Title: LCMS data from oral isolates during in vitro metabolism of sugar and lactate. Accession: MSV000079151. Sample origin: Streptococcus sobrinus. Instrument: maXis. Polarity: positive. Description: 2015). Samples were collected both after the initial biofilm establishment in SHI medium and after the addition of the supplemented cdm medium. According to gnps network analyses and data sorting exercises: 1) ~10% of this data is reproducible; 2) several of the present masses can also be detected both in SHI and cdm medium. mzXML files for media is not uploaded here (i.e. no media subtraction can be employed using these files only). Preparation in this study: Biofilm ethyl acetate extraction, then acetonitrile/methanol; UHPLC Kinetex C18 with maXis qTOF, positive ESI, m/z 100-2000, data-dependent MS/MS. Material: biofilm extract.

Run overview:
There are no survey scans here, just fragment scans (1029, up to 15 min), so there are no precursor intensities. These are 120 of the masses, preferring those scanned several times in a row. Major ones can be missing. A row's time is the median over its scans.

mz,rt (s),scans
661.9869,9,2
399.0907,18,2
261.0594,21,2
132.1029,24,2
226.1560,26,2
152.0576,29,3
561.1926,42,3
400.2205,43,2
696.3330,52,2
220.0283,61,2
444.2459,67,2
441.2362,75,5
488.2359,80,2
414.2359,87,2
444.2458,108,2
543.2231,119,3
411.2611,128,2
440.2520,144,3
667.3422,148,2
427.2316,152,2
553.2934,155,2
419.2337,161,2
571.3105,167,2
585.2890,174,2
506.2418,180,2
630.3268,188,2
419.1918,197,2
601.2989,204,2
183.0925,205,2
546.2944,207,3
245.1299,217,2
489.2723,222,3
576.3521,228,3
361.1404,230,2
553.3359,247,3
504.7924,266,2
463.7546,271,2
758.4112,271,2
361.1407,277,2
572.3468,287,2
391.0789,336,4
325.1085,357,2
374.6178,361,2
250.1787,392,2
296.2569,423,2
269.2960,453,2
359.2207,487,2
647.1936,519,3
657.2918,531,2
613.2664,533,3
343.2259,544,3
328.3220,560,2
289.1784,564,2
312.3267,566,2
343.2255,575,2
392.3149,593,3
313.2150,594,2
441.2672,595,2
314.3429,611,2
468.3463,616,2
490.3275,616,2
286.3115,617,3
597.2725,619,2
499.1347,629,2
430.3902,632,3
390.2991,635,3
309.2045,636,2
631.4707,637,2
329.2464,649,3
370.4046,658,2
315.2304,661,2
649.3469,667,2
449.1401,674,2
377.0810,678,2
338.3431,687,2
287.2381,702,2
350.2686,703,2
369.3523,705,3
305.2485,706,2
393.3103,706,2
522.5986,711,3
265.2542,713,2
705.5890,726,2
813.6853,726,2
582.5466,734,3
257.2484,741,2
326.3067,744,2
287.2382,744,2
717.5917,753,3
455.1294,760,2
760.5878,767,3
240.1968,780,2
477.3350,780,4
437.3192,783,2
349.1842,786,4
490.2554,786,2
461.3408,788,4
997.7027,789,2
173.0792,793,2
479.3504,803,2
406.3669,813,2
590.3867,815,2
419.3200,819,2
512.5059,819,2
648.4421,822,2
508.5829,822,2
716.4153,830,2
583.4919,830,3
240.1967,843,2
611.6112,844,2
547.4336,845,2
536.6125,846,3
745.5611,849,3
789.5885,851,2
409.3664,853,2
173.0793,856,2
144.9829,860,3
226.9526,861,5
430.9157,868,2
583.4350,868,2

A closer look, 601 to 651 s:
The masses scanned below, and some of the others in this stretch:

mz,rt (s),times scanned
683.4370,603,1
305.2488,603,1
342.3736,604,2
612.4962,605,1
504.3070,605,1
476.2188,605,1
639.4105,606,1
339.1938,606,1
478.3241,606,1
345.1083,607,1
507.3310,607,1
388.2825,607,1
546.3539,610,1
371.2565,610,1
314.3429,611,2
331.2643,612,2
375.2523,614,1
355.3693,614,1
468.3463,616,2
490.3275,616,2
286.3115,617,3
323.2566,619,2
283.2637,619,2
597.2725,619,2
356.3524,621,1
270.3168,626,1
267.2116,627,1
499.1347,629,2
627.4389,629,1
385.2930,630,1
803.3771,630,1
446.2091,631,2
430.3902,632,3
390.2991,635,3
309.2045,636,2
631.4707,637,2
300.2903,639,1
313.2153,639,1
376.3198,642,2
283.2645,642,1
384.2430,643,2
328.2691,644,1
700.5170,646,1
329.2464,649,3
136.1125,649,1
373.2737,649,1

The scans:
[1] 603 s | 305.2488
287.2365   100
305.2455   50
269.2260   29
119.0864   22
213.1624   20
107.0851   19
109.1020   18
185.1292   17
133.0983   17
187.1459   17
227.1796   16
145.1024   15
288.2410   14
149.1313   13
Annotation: Ion C20H33O2+, likely [M+H]+ of C20H32O2; structure open.
Possible structures for C20H32O2 [M+H]+ (probability): cyathadiol, CC(C)C1=C2C3CCC(CO)=CC(O)C3(C)CCC2(C)CC1: 0.08 | C=C1C(O)C(O)C2=C(C(C)C)CCC2(C)CC2C(C)CCC12: 0.04 | other: 0.88
Fragment ions: 305.2455 C20H33O2+ precursor | 287.2365 C20H31O+ (H2O lost) | 269.2260 C20H29+ (2 H2O lost) | 227.1796 C17H23+ | 187.1459 C14H19+ (C6H14O2 lost) | 149.1313 C11H17+ (C9H16O2 lost) | 145.1024 C11H13+ (C9H20O2 lost) | 119.0864 C9H11+ (C11H22O2 lost) | 109.1020 C8H13+ (C12H20O2 lost) | 107.0851 C8H11+ (C12H22O2 lost)

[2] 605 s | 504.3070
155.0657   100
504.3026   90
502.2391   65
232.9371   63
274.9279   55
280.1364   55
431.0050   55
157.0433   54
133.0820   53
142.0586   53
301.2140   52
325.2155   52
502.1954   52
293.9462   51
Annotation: Tentative composition C23H48NNaO7P+. A better scan would help confirm this. Some main peaks are unassigned, so the spectrum may be mixed.

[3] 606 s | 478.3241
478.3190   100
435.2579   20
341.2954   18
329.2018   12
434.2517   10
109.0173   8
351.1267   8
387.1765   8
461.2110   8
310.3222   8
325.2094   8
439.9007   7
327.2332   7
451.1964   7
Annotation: Tentative composition C33H40N3+. A better scan would help confirm this.

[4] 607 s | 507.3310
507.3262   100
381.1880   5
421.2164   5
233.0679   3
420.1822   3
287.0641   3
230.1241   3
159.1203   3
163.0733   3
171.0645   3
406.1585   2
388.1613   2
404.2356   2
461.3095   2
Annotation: Tentative composition C29H47O7+. A better scan would help confirm this.

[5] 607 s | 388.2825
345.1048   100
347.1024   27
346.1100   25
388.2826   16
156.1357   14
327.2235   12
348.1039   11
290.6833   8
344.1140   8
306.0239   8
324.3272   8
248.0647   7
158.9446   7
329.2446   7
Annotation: Tentative composition C22H39NNaO3+. This ion alone may not settle the call. Some main peaks are unassigned, so the spectrum may be mixed.

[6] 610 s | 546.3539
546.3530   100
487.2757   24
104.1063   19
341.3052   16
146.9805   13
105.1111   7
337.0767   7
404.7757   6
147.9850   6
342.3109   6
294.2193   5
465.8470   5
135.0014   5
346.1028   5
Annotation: A weak lead: LPC 18:0, C26H54NO7P, [M+Na]+.

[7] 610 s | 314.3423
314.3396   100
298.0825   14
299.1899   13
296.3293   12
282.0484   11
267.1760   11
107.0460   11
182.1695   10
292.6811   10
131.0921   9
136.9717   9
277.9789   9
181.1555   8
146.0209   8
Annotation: Tentative composition C20H44NO+. A better scan would help confirm this.

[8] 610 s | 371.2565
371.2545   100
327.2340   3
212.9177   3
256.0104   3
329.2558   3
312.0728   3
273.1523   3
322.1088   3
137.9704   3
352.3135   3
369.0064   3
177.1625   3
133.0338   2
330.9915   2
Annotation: Tentative composition C22H36NaO3+. This ion alone may not settle the call.

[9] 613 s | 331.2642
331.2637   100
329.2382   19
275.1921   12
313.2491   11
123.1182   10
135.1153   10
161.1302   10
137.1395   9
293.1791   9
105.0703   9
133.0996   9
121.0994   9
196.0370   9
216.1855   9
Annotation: Tentative composition C22H35O2+.

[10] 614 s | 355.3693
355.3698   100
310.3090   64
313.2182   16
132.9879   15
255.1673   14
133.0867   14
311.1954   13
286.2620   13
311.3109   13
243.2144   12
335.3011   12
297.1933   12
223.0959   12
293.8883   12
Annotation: Tentative composition C22H47N2O+. A better scan would help confirm this. Some main peaks are unassigned, so the spectrum may be mixed.

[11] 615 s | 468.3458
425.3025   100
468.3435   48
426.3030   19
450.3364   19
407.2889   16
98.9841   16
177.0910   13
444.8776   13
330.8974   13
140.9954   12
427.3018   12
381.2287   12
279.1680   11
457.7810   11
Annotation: Likely the lipid LPE O-18:0 (C23H50NO6P, [M+H]+). A better scan would help confirm this.
Fragment ions: 468.3435 C23H51NO6P+ precursor | 450.3364 C23H49NO5P+ (H2O lost) | 425.3025 C21H46O6P+ (C2H5N lost) | 407.2889 C21H44O5P+ (C2H7NO lost) | 177.0910 C11H13O2+ | 140.9954 C2H6O5P+ | 98.9841 H4O4P+

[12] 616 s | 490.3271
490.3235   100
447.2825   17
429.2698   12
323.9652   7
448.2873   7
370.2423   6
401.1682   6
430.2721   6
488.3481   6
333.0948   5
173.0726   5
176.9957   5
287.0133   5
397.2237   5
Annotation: Comes out with scan 11, and together they fit one molecule, C23H50NO6P, as [M+H]+ there and [M+Na]+ here. The ion is then C23H50NNaO6P+.

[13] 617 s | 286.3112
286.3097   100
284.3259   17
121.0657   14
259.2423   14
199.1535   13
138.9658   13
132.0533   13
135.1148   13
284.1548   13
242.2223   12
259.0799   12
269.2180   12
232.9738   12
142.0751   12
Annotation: Tentative composition C18H40NO+. A better scan would help confirm this. Some main peaks are unassigned, so the spectrum may be mixed.

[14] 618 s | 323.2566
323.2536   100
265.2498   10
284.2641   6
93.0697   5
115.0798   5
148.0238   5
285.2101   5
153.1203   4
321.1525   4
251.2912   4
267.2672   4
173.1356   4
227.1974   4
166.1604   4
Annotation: Tentative composition C20H35O3+. A better scan would help confirm this.

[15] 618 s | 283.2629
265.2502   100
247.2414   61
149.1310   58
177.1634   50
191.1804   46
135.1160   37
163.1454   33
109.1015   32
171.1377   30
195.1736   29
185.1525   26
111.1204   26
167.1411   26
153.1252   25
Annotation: The ion is C18H35O2+.
Fragment ions: 265.2502 C18H33O+ (H2O lost) | 247.2414 C18H31+ (2 H2O lost) | 195.1736 C13H23O+ (C5H12O lost) | 185.1525 C11H21O2+ (C7H14 lost) | 171.1377 C10H19O2+ (C8H16 lost) | 167.1411 C11H19O+ (C7H16O lost) | 153.1252 C10H17O+ (C8H18O lost) | 149.1310 C11H17+ | 135.1160 C10H15+ | 109.1015 C8H13+ (C10H22O2 lost)

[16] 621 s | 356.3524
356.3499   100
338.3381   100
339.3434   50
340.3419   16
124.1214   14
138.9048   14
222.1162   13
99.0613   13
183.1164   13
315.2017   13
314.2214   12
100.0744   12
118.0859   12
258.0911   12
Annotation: Tentative composition C22H46NO2+.

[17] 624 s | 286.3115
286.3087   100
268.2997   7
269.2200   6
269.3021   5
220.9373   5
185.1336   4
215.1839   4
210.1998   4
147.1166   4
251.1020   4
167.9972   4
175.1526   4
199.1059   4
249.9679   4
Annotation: Tentative composition C18H40NO+.

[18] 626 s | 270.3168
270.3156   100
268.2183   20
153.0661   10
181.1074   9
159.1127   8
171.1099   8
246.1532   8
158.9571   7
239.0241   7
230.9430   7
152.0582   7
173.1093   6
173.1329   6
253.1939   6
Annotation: Tentative composition C18H40N+.

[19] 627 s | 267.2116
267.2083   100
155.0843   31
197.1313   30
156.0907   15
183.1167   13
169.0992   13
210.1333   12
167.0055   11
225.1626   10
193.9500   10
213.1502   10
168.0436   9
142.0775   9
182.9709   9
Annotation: Tentative composition C20H27+.

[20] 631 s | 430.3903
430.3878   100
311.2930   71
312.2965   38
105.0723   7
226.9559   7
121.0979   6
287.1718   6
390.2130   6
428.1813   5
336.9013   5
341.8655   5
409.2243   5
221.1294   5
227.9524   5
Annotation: Tentative composition C25H52NO4+. A better scan would help confirm this.
Fragment ions: 430.3878 C25H52NO4+ precursor | 311.2930 C20H39O2+ (C5H13NO2 lost)

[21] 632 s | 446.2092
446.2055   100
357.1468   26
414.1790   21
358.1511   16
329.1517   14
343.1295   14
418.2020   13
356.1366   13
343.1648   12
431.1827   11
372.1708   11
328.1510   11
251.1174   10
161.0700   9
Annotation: Mass differences fit CH4O to 414.1790. Ranked ion formulas (unconfirmed): C26H28N3O4+ 0.24.

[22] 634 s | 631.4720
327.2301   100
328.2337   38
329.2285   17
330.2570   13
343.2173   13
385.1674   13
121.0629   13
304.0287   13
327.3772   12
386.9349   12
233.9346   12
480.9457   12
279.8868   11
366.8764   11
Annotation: Tentative composition C40H64NaO4+. A better scan would help confirm this.
Fragment ions: 329.2285 C25H29+

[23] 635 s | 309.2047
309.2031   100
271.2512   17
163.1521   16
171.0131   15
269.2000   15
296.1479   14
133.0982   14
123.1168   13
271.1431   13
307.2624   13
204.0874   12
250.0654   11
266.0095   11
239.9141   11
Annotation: Tentative composition C16H30NaO4+. A better scan would help confirm this.

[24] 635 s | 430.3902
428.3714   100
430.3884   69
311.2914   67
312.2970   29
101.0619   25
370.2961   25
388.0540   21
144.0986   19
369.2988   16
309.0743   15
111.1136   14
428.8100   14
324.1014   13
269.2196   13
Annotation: Tentative composition C25H52NO4+. A better scan would help confirm this. Some main peaks are unassigned, so the spectrum may be mixed.

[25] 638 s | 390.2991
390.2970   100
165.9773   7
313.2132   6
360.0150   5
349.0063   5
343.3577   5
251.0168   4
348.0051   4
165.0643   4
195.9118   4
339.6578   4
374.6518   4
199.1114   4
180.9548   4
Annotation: Tentative composition C22H41NNaO3+. This ion alone may not settle the call.

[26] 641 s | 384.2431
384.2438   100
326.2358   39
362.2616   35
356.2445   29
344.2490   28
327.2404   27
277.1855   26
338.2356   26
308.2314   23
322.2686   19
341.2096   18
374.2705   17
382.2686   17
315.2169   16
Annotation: Mass differences fit CO to 356.2445, CH2O2 to 338.2356.

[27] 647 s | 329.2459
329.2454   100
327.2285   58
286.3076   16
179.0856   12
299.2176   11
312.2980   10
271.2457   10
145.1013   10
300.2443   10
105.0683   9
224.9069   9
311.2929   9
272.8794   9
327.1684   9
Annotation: Ranked ion formulas (unconfirmed): C17H33N2O4+ 0.09.

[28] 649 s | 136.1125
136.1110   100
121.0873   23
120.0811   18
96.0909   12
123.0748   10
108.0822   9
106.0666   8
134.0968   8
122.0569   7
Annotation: The ion is C9H14N+.
Fragment ions: 136.1110 C9H14N+ precursor | 120.0811 C8H10N+ (CH4 lost) | 108.0822 C7H10N+ (C2H4 lost) | 106.0666 C7H8N+ (C2H6 lost)

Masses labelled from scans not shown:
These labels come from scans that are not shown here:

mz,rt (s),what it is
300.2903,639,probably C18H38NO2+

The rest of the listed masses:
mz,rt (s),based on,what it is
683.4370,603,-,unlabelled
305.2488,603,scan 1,probably C20H32O2 [M+H]+
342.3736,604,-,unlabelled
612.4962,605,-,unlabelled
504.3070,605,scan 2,tentatively C23H48NNaO7P+ (the spectrum may be mixed)
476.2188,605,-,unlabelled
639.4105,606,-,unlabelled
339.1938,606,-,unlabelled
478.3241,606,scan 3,tentatively C33H40N3+
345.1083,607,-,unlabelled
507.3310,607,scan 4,tentatively C29H47O7+
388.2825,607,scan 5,tentatively C22H39NNaO3+ (the spectrum may be mixed)
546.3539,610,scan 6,"tentatively LPC 18:0, C26H54NO7P [M+Na]+"
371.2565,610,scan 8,tentatively C22H36NaO3+
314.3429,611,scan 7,tentatively C20H44NO+
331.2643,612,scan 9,tentatively C22H35O2+
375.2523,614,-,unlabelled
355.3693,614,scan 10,tentatively C22H47N2O+ (the spectrum may be mixed)
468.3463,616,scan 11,"likely LPE O-18:0, C23H50NO6P [M+H]+"
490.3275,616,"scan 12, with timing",probably [M+Na]+ of the molecule that gives 468.3463 (likely LPE O-18:0)
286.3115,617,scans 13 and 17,tentatively C18H40NO+ (the spectrum may be mixed)
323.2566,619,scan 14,tentatively C20H35O3+
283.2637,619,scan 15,C18H35O2+
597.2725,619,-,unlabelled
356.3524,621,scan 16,tentatively C22H46NO2+
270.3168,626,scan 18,tentatively C18H40N+
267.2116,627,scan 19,tentatively C20H27+
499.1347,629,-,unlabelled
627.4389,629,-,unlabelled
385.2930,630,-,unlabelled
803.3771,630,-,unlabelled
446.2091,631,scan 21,unlabelled
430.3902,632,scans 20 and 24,tentatively C25H52NO4+
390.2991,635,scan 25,tentatively C22H41NNaO3+
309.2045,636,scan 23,tentatively C16H30NaO4+
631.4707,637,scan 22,tentatively C40H64NaO4+
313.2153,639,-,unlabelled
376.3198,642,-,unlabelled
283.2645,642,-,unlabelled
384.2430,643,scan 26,unlabelled
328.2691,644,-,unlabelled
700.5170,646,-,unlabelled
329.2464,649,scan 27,unlabelled
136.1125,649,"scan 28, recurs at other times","C9H14N+ (perhaps background, or a peak's tail)"
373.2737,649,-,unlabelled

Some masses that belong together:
- At 616 s, 2 masses probably come from one molecule, likely LPE O-18:0 (C23H50NO6P): 468.3463 [M+H]+ and 490.3275 [M+Na]+.